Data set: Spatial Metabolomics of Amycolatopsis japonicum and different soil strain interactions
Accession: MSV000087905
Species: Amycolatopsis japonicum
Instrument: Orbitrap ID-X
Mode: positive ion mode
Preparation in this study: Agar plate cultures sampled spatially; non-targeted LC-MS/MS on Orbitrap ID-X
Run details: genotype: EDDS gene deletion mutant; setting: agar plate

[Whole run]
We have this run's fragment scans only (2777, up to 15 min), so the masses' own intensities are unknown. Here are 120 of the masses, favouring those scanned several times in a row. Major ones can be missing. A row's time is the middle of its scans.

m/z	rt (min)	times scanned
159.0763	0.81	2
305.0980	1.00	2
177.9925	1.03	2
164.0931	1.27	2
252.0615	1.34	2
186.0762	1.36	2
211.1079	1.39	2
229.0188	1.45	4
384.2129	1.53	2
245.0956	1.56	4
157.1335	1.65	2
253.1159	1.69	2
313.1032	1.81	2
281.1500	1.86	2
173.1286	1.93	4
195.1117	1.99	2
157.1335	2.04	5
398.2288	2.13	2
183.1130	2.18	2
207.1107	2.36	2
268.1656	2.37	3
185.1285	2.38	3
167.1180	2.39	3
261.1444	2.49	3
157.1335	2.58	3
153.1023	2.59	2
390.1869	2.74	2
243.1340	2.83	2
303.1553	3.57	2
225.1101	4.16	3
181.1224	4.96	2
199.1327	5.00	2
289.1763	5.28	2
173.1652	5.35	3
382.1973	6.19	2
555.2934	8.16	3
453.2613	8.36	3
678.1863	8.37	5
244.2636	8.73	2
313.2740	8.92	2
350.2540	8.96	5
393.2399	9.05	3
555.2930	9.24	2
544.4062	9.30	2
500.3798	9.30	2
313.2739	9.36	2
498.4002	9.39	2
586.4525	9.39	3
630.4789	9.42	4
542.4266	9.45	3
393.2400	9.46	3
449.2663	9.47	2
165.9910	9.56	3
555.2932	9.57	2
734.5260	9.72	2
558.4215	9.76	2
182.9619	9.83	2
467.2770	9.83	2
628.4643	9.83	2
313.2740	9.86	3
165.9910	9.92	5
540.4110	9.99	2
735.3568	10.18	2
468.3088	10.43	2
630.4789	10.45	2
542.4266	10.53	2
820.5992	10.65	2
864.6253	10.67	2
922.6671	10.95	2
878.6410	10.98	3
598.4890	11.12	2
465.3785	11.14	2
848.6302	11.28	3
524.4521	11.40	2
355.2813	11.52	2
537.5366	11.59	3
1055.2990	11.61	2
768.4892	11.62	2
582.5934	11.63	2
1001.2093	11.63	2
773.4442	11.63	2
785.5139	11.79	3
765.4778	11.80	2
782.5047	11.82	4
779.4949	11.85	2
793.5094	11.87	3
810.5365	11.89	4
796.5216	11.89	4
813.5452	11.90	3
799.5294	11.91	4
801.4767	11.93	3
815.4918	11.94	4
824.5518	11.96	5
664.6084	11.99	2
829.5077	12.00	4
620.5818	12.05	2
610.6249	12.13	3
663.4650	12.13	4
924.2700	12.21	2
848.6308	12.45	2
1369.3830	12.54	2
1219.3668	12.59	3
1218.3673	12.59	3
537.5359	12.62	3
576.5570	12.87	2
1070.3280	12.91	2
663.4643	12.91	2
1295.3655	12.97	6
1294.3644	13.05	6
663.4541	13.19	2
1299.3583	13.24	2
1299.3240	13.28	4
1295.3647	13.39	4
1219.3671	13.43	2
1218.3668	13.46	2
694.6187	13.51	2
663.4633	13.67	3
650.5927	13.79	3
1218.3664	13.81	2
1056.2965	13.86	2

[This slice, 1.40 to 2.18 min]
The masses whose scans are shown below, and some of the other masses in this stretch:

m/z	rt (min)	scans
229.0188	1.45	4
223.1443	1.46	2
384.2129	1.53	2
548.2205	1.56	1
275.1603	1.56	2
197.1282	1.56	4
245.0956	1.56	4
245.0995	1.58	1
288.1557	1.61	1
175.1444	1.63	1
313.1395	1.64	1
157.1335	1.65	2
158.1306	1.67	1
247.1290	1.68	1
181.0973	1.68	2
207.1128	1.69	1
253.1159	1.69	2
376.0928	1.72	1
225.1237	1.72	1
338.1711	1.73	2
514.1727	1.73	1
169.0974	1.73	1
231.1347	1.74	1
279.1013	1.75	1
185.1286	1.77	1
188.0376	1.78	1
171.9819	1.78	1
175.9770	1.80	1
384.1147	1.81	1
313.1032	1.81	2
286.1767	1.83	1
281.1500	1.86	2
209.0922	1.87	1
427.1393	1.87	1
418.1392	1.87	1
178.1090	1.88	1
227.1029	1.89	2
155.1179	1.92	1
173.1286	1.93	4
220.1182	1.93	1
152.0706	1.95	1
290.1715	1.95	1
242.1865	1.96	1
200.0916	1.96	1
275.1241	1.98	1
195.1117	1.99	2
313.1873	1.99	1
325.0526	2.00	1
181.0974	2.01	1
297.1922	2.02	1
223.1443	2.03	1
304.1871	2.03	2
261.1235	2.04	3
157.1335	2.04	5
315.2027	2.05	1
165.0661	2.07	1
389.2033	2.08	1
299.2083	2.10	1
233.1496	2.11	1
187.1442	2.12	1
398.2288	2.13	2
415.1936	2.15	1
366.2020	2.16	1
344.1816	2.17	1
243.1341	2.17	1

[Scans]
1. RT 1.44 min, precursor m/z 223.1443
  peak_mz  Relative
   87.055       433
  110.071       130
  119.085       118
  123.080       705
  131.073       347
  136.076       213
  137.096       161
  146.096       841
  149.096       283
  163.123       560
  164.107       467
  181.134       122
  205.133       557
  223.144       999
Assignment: Ion formula C12H19N2O2+; adduct and structure open.
Peak formulas, by exact mass: 223.144 precursor; 205.133 C12H17N2O+; 181.134 C10H17N2O+; 164.107 C10H14NO+; 163.123 C10H15N2+; 149.096 C10H13O+; 146.096 C10H12N+; 137.096 C9H13O+; 136.076 C8H10NO+; 131.073 C9H9N+•; 123.080 C8H11O+; 119.085 C9H11+; 87.055 C3H7N2O+

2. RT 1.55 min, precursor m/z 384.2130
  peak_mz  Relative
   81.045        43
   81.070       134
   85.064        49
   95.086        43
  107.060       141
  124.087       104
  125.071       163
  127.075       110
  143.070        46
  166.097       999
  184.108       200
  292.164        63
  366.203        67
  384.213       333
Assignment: Ion C18H30N3O6+, likely [M+H]+ of C18H29N3O6; structure open.
Peak formulas, by exact mass: 384.213 precursor; 366.203 C18H28N3O5+; 292.164 C15H22N3O3+; 184.108 C8H14N3O2+; 166.097 C8H12N3O+; 143.070 C7H11O3+; 127.075 C7H11O2+; 125.071 C6H9N2O+; 124.087 C6H10N3+; 107.060 C6H7N2+; 95.086 C7H11+; 85.064 C5H9O+; 81.070 C6H9+; 81.045 C4H5N2+

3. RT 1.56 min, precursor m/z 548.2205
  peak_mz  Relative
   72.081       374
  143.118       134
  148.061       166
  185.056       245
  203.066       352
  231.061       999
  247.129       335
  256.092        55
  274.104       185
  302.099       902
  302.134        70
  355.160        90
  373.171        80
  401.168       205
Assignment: Ion C21H34N5O12+, likely [M+H]+ of C21H33N5O12; structure open. Class: Polypeptides.
Chance of each structure for C21H33N5O12 [M+H]+: CC(NC(=O)C(CC(=O)O)NC(=O)C(N)CC(=O)O)C(=O)NC(C(=O)NC(CCC(=O)O)C(=O)O)C(C)C (in silico) (16%); not listed (84%)
Peak formulas, by exact mass: 302.134 C12H20N3O6+; 302.099 C13H18O8+•; 256.092 C10H14N3O5+; 247.129 C10H19N2O5+; 231.061 C8H11N2O6+; 203.066 C7H11N2O5+; 185.056 C7H9N2O4+; 143.118 C7H15N2O+; 72.081 C4H10N+

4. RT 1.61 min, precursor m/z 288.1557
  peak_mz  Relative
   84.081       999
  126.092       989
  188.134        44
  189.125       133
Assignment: Ion C12H22N3O5+, likely [M+H]+ of C12H21N3O5; structure open. Class: Carboxylic acids and derivatives.
Chance of each structure for C12H21N3O5 [M+H]+: CC(=O)NCCCCC(NC(=O)CNC(C)=O)C(=O)O (in silico) (18%); not listed (82%)
Peak formulas, by exact mass: 126.092 C7H12NO+; 84.081 C5H10N+

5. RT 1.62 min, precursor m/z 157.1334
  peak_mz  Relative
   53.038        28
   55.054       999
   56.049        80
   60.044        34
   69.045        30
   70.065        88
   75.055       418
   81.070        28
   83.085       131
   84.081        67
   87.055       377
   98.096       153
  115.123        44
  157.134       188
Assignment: Ion C8H17N2O+, likely [M+H]+ of C8H16N2O; structure open.
Peak formulas, by exact mass: 157.134 precursor; 115.123 C6H15N2+; 98.096 C6H12N+; 87.055 C3H7N2O+; 84.081 C5H10N+; 83.085 C6H11+; 75.055 C2H7N2O+; 70.065 C4H8N+; 56.049 C3H6N+; 55.054 C4H7+

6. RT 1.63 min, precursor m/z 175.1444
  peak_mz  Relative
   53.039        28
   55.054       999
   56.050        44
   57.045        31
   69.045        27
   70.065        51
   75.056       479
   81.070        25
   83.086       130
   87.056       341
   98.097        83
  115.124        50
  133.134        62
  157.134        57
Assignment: Ion C8H19N2O2+, likely [M+H]+ of C8H18N2O2; structure open.
Peak formulas, by exact mass: 133.134 C6H17N2O+; 115.124 C6H15N2+; 98.097 C6H12N+; 87.056 C3H7N2O+; 83.086 C6H11+; 75.056 C2H7N2O+; 70.065 C4H8N+; 56.050 C3H6N+; 55.054 C4H7+

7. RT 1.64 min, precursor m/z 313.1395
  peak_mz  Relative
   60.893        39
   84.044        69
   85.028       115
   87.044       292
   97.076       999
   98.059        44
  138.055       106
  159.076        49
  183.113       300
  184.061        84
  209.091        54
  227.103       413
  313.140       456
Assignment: Ion formula C14H21N2O6+; adduct and structure open.
Peak formulas, by exact mass: 313.140 precursor; 227.103 C10H15N2O4+; 209.091 C10H13N2O3+; 184.061 C8H10NO4+; 183.113 C9H15N2O2+; 159.076 C6H11N2O3+; 138.055 C7H8NO2+; 98.059 C5H8NO+; 97.076 C5H9N2+; 87.044 C4H7O2+; 85.028 C4H5O2+; 84.044 C4H6NO+

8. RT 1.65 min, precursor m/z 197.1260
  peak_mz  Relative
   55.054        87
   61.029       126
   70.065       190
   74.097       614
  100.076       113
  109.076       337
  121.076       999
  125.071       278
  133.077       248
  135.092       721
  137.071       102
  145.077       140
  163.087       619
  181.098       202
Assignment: Ion formula C8H18N2NaO2+; adduct and structure open. Another ion of the same compound would help confirm this.

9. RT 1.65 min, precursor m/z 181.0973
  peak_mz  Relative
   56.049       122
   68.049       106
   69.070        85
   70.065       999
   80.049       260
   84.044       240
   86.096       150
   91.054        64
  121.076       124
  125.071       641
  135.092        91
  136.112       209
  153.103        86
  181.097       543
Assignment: Ion formula C9H13N2O2+; adduct and structure open.
Peak formulas, by exact mass: 181.097 precursor; 153.103 C8H13N2O+; 135.092 C8H11N2+; 125.071 C6H9N2O+; 121.076 C7H9N2+; 91.054 C7H7+; 84.044 C4H6NO+; 80.049 C5H6N+; 70.065 C4H8N+; 69.070 C5H9+; 68.049 C4H6N+; 56.049 C3H6N+

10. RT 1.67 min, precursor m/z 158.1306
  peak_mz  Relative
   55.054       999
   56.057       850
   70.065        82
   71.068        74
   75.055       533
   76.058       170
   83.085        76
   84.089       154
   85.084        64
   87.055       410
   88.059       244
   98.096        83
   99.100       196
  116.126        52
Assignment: Fragments with one fitting formula: 98.096 C6H12N+, 87.055 C3H7N2O+, 83.085 C6H11+, 55.054 C4H7+.

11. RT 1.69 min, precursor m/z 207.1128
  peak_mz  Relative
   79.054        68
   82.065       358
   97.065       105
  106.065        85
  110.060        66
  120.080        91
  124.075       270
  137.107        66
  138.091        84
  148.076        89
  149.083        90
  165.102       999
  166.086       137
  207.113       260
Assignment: Ion C11H15N2O2+, likely [M+H]+ of C11H14N2O2; structure open.
Peak formulas, by exact mass: 207.113 precursor; 166.086 C9H12NO2+; 165.102 C9H13N2O+; 148.076 C9H10NO+; 138.091 C8H12NO+; 137.107 C8H13N2+; 124.075 C7H10NO+; 120.080 C8H10N+; 110.060 C6H8NO+; 106.065 C7H8N+; 97.065 C6H9O+; 82.065 C5H8N+; 79.054 C6H7+

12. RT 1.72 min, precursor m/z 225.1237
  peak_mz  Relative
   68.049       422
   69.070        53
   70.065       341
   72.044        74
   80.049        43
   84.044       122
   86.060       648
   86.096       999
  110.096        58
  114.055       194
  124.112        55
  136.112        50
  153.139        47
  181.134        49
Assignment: Ion formula C11H17N2O3+; adduct and structure open.
Peak formulas, by exact mass: 181.134 C10H17N2O+; 153.139 C9H17N2+; 136.112 C9H14N+; 124.112 C8H14N+; 114.055 C5H8NO2+; 110.096 C7H12N+; 86.096 C5H12N+; 86.060 C4H8NO+; 84.044 C4H6NO+; 80.049 C5H6N+; 72.044 C3H6NO+; 70.065 C4H8N+; 69.070 C5H9+; 68.049 C4H6N+

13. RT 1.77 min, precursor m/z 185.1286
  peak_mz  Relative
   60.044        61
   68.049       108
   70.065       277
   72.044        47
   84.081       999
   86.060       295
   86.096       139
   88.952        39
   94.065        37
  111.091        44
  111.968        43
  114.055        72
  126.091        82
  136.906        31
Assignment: Ion formula C9H17N2O2+; adduct and structure open.
Peak formulas, by exact mass: 126.091 C7H12NO+; 114.055 C5H8NO2+; 111.091 C6H11N2+; 86.096 C5H12N+; 86.060 C4H8NO+; 84.081 C5H10N+; 72.044 C3H6NO+; 70.065 C4H8N+; 68.049 C4H6N+; 60.044 C2H6NO+

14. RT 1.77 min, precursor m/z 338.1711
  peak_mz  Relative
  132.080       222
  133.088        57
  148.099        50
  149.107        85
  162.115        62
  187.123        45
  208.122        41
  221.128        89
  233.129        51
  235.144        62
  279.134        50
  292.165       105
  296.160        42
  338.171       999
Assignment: Ion formula probably C16H24N3O5+.
Peak formulas, by exact mass: 338.171 precursor; 296.160 C14H22N3O4+; 292.165 C15H22N3O3+; 279.134 C14H19N2O4+; 235.144 C13H19N2O2+; 221.128 C12H17N2O2+; 187.123 C12H15N2+; 162.115 C10H14N2+•; 149.107 C9H13N2+; 148.099 C9H12N2+•; 133.088 C9H11N+•; 132.080 C9H10N+

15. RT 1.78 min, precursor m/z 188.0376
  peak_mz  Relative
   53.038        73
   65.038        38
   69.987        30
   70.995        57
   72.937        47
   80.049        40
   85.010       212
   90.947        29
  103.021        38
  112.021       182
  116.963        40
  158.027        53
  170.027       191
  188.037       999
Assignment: Ion C7H10NO3S+, likely [M+H]+ of C7H9NO3S; structure open. Class: Azoles.
Chance of each structure for C7H9NO3S [M+H]+: 5-(2-hydroxyethyl)-4-methyl-1,3-thiazole-2-carboxylic acid, Cc1nc(C(=O)O)sc1CCO (20%); not listed (80%)
Peak formulas, by exact mass: 188.037 precursor; 170.027 C7H8NO2S+; 158.027 C6H8NO2S+; 116.963 C3HO3S+; 112.021 C5H6NS+; 103.021 C4H7OS+; 85.010 C4H5S+; 80.049 C5H6N+; 70.995 C3H3S+; 65.038 C5H5+; 53.038 C4H5+

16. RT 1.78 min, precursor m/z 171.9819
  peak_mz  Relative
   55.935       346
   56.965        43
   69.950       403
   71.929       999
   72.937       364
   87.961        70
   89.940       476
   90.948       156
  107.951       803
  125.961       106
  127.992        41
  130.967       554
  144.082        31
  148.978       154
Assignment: Likely inorganic or metal-containing ion.

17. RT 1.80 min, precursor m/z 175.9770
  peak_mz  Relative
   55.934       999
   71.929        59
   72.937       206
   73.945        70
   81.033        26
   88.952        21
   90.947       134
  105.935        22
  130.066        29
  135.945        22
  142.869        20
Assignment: Likely inorganic or metal-containing ion.

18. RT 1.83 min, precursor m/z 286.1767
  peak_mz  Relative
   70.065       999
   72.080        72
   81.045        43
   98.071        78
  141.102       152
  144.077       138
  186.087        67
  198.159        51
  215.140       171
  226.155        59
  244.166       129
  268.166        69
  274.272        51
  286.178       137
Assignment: [M+H]+ of C13H23N3O4; a weak lead is Ala-Pro-Val, CC(N)C(=O)N1CCCC1C(=O)NC(C(=O)O)C(C)C or something close to it.
Peak formulas, by exact mass: 286.178 precursor; 268.166 C13H22N3O3+; 244.166 C11H22N3O3+; 226.155 C11H20N3O2+; 198.159 C10H20N3O+; 186.087 C7H12N3O3+; 144.077 C5H10N3O2+; 141.102 C7H13N2O+; 98.071 C4H8N3+; 81.045 C4H5N2+; 72.080 C4H10N+; 70.065 C4H8N+

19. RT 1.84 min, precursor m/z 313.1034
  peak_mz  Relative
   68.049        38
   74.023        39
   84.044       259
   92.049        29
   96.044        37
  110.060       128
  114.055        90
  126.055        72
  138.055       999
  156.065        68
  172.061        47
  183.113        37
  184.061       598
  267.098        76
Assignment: Ion formula C13H17N2O7+; adduct and structure open. Class: Carboxylic acids and derivatives.
Peak formulas, by exact mass: 267.098 C12H15N2O5+; 184.061 C8H10NO4+; 172.061 C7H10NO4+; 156.065 C7H10NO3+; 138.055 C7H8NO2+; 126.055 C6H8NO2+; 114.055 C5H8NO2+; 110.060 C6H8NO+; 84.044 C4H6NO+

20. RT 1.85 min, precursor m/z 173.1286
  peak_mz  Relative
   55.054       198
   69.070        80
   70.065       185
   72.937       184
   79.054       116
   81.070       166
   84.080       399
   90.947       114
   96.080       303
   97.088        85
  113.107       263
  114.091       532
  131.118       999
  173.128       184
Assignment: Ion C8H17N2O2+, likely [M+H]+ of C8H16N2O2; structure open.
Peak formulas, by exact mass: 173.128 precursor; 131.118 C6H15N2O+; 114.091 C6H12NO+; 113.107 C6H13N2+; 96.080 C6H10N+; 84.080 C5H10N+; 81.070 C6H9+; 79.054 C6H7+; 70.065 C4H8N+; 69.070 C5H9+; 55.054 C4H7+

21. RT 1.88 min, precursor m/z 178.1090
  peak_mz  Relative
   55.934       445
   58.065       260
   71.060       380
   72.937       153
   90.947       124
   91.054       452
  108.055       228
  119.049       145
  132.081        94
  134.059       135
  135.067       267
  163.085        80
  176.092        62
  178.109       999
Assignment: Ion formula probably C8H12N5+.
Peak formulas, by exact mass: 178.109 precursor; 163.085 C7H9N5+•; 135.067 C6H7N4+; 134.059 C6H6N4+•; 108.055 C5H6N3+; 71.060 C3H7N2+; 58.065 C3H8N+

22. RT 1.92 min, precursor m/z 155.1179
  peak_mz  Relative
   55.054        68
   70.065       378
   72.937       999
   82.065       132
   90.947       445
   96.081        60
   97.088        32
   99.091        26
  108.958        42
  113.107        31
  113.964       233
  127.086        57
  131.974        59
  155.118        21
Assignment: Ion formula probably C8H15N2O+. Some main peaks are unassigned, so the spectrum may be mixed.

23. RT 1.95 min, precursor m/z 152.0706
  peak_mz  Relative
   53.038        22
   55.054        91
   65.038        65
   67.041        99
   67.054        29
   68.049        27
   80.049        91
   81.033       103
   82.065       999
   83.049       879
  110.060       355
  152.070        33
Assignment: Ion formula C8H10NO2+; adduct and structure open. Class: Furans.
Peak formulas, by exact mass: 152.070 precursor; 110.060 C6H8NO+; 83.049 C5H7O+; 82.065 C5H8N+; 81.033 C5H5O+; 80.049 C5H6N+; 65.038 C5H5+; 55.054 C4H7+

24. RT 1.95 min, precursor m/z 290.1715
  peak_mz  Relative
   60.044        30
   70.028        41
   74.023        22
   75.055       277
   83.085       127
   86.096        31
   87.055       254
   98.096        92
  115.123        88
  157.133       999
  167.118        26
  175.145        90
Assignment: Ion formula probably C12H24N3O5+.
Peak formulas, by exact mass: 175.145 C8H19N2O2+; 157.133 C8H17N2O+; 115.123 C6H15N2+; 98.096 C6H12N+; 87.055 C3H7N2O+; 83.085 C6H11+; 75.055 C2H7N2O+; 70.028 C3H4NO+

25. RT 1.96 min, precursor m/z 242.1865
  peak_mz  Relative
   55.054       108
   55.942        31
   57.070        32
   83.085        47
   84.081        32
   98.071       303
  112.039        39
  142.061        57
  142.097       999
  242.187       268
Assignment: Ion formula probably C12H24N3O2+.
Peak formulas, by exact mass: 242.187 precursor; 142.097 C6H12N3O+; 142.061 C5H8N3O2+; 98.071 C4H8N3+; 83.085 C6H11+; 55.054 C4H7+

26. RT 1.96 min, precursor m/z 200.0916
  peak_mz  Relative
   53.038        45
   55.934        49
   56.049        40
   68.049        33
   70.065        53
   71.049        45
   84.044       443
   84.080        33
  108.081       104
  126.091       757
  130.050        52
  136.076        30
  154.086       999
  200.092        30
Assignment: Ion formula C9H14NO4+; adduct and structure open. Class: Carboxylic acids and derivatives.
Peak formulas, by exact mass: 200.092 precursor; 154.086 C8H12NO2+; 130.050 C5H8NO3+; 126.091 C7H12NO+; 108.081 C7H10N+; 84.044 C4H6NO+; 71.049 C4H7O+; 70.065 C4H8N+; 56.049 C3H6N+; 53.038 C4H5+

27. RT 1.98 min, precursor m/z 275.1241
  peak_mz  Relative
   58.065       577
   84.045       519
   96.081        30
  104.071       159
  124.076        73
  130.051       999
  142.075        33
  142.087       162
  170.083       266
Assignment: Ion C11H19N2O6+, likely [M+H]+ of C11H18N2O6; structure open. A better scan would help confirm this.
Peak formulas, by exact mass: 130.051 C5H8NO3+; 124.076 C7H10NO+; 104.071 C4H10NO2+; 84.045 C4H6NO+; 58.065 C3H8N+

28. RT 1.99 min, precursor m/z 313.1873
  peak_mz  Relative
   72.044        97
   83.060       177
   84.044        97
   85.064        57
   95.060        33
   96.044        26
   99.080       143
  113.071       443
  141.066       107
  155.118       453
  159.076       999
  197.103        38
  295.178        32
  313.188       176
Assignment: Ion C14H25N4O4+, likely [M+H]+ of C14H24N4O4; structure open. Class: Carboxylic acids and derivatives.
Peak formulas, by exact mass: 313.188 precursor; 159.076 C6H11N2O3+; 155.118 C8H15N2O+; 141.066 C6H9N2O2+; 113.071 C5H9N2O+; 99.080 C6H11O+; 84.044 C4H6NO+; 83.060 C4H7N2+; 72.044 C3H6NO+

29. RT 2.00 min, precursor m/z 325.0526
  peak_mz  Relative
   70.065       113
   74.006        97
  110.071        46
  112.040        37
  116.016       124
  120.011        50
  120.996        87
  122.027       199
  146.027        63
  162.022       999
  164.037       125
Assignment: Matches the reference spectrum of N,N'-Diacetyl-L-cystine. Formula C10H16N2O6S2, ion [M+H]+, structure CC(=O)NC(CSSCC(NC(C)=O)C(=O)O)C(=O)O. Belongs to Organic acids and derivatives > Carboxylic acids and derivatives.
Peak formulas, by exact mass: 164.037 C5H10NO3S+ (piece *SCC(NC(C)=O)C(=O)O); 162.022 C5H8NO3S+ (piece *SCC(NC(C)=O)C(=O)O); 146.027 C5H8NO2S+; 122.027 C3H8NO2S+; 120.996 C3H5O3S+; 120.011 C3H6NO2S+; 116.016 C4H6NOS+; 74.006 C2H4NS+

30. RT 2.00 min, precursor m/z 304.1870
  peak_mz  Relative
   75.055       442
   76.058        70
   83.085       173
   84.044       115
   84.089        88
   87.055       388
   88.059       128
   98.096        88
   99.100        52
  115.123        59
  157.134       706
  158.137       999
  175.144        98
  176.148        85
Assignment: Ion C13H26N3O5+, likely [M+H]+ of C13H25N3O5; structure open. A better scan would help confirm this.
Chance of each structure for C13H25N3O5 [M+H]+: Ala-Leu-Thr, CC(C)CC(NC(=O)C(C)N)C(=O)NC(C(=O)O)C(C)O (9%); Ala-Ile-Thr, CCC(C)C(NC(=O)C(C)N)C(=O)NC(C(=O)O)C(C)O (6%); Ile-Ala-Thr, CCC(C)C(N)C(=O)NC(C)C(=O)NC(C(=O)O)C(C)O (4%); Leu-Thr-Ala, CC(C)CC(N)C(=O)NC(C(=O)NC(C)C(=O)O)C(C)O (4%); not listed (77%)
Peak formulas, by exact mass: 175.144 C8H19N2O2+; 157.134 C8H17N2O+; 115.123 C6H15N2+; 98.096 C6H12N+; 87.055 C3H7N2O+; 84.044 C4H6NO+; 83.085 C6H11+; 75.055 C2H7N2O+

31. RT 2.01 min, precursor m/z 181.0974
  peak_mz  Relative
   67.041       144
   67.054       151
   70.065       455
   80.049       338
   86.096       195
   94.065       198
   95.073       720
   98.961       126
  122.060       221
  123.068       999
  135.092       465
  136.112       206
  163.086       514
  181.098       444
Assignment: Ion formula C9H13N2O2+; adduct and structure open.
Peak formulas, by exact mass: 181.098 precursor; 163.086 C9H11N2O+; 135.092 C8H11N2+; 123.068 C7H9NO+•; 122.060 C7H8NO+; 94.065 C6H8N+; 80.049 C5H6N+; 70.065 C4H8N+; 67.054 C5H7+

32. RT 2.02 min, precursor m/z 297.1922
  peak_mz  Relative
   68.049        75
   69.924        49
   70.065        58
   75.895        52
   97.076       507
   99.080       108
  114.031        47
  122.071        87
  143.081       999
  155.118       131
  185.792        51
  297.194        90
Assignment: Ion C14H25N4O3+, likely [M+H]+ of C14H24N4O3; structure open.
Peak formulas, by exact mass: 297.194 precursor; 155.118 C8H15N2O+; 143.081 C6H11N2O2+; 122.071 C6H8N3+; 97.076 C5H9N2+; 70.065 C4H8N+; 68.049 C4H6N+

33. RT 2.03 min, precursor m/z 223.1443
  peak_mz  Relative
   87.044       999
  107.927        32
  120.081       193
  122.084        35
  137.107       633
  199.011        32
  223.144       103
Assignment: Ion formula C12H19N2O2+; adduct and structure open.
Peak formulas, by exact mass: 223.144 precursor; 137.107 C8H13N2+; 120.081 C8H10N+; 87.044 C4H7O2+

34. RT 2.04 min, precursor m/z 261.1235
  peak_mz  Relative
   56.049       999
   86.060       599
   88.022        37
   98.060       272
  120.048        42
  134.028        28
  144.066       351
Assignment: Ion formula probably C14H17N2O3+.
Peak formulas, by exact mass: 144.066 C6H10NO3+; 98.060 C5H8NO+; 86.060 C4H8NO+; 56.049 C3H6N+

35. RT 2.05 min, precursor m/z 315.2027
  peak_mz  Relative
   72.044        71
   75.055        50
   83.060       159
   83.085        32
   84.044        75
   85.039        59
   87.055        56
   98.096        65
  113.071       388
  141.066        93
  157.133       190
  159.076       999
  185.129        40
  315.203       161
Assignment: Ion formula C14H27N4O4+; adduct and structure open. Class: Carboxylic acids and derivatives.
Peak formulas, by exact mass: 315.203 precursor; 185.129 C9H17N2O2+; 159.076 C6H11N2O3+; 157.133 C8H17N2O+; 141.066 C6H9N2O2+; 113.071 C5H9N2O+; 98.096 C6H12N+; 87.055 C3H7N2O+; 85.039 C3H5N2O+; 84.044 C4H6NO+; 83.060 C4H7N2+; 75.055 C2H7N2O+; 72.044 C3H6NO+

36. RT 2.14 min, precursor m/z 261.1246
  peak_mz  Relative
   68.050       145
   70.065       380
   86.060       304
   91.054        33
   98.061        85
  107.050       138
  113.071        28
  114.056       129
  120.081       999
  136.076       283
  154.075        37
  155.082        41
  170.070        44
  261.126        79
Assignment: Ion C14H17N2O3+, likely [M+H]+ of C14H16N2O3; structure open. Class: Carboxylic acids and derivatives.
Peak formulas, by exact mass: 261.126 precursor; 155.082 C7H11N2O2+; 120.081 C8H10N+; 114.056 C5H8NO2+; 107.050 C7H7O+; 98.061 C5H8NO+; 86.060 C4H8NO+; 70.065 C4H8N+; 68.050 C4H6N+

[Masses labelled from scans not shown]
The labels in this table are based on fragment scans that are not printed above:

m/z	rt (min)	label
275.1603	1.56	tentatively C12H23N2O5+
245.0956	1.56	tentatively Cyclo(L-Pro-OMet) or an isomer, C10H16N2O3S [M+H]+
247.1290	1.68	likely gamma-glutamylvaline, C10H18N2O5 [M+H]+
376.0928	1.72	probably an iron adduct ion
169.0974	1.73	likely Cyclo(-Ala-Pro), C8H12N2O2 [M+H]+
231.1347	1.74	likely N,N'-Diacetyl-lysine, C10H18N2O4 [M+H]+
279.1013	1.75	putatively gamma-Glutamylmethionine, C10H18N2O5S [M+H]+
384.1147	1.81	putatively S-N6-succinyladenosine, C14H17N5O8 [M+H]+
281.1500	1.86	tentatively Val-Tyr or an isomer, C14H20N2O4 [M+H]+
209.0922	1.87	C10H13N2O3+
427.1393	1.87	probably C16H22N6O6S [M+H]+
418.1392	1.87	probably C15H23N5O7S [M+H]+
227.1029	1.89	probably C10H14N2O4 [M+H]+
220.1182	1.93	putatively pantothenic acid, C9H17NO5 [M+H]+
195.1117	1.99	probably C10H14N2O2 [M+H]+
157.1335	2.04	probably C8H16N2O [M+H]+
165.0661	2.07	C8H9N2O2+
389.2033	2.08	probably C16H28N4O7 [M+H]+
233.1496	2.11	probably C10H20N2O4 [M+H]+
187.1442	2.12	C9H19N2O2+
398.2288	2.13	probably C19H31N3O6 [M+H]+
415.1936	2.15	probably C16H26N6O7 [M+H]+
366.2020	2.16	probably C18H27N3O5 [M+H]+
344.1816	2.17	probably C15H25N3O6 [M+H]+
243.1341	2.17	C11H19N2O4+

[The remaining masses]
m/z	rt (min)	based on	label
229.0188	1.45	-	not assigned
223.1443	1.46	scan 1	C12H19N2O2+
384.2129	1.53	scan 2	probably C18H29N3O6 [M+H]+
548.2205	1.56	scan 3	probably C21H33N5O12 [M+H]+
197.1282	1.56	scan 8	probably C8H18N2NaO2+
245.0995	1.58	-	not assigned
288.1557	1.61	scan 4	probably C12H21N3O5 [M+H]+
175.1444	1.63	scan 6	probably C8H18N2O2 [M+H]+
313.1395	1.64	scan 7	C14H21N2O6+
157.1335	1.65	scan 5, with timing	probably [M+H-H2O]+ of the molecule that gives 175.1444 (C8H18N2O2)
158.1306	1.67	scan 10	not assigned
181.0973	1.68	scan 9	C9H13N2O2+
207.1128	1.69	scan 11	probably C11H14N2O2 [M+H]+
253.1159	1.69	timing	probably [M+Na]+ of the molecule that gives 231.1347 (likely N,N'-Diacetyl-lysine)
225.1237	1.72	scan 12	C11H17N2O3+
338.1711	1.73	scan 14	tentatively C16H24N3O5+
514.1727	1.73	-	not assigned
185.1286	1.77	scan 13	C9H17N2O2+
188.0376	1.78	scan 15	probably C7H9NO3S [M+H]+
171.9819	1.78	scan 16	probably an inorganic or metal-containing ion
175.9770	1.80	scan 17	probably an inorganic or metal-containing ion
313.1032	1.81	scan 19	C13H17N2O7+
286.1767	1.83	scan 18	tentatively Ala-Pro-Val or an isomer, C13H23N3O4 [M+H]+
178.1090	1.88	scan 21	tentatively C8H12N5+
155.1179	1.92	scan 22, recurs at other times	tentatively C8H15N2O+ (the spectrum may be mixed) (perhaps background, or a peak's tail)
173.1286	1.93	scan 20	probably C8H16N2O2 [M+H]+
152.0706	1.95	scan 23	C8H10NO2+
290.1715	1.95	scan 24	tentatively C12H24N3O5+
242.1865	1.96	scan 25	tentatively C12H24N3O2+
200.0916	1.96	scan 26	C9H14NO4+
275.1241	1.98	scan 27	probably C11H18N2O6 [M+H]+
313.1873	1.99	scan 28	probably C14H24N4O4 [M+H]+
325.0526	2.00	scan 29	putatively N,N'-Diacetyl-L-cystine, C10H16N2O6S2 [M+H]+
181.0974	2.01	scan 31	C9H13N2O2+
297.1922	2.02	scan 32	probably C14H24N4O3 [M+H]+
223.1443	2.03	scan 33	C12H19N2O2+
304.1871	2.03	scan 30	probably C13H25N3O5 [M+H]+
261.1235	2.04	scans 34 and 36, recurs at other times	probably C14H16N2O3 [M+H]+ (perhaps background, or a peak's tail)
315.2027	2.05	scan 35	C14H27N4O4+
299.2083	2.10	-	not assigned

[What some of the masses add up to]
- At 1.63 min, 2 masses probably come from one molecule, C8H18N2O2: 175.1444 [M+H]+ and 157.1335 [M+H-H2O]+.
- At 1.74 min, 2 masses probably come from one molecule, likely N,N'-Diacetyl-lysine (C10H18N2O4): 231.1347 [M+H]+ and 253.1159 [M+Na]+.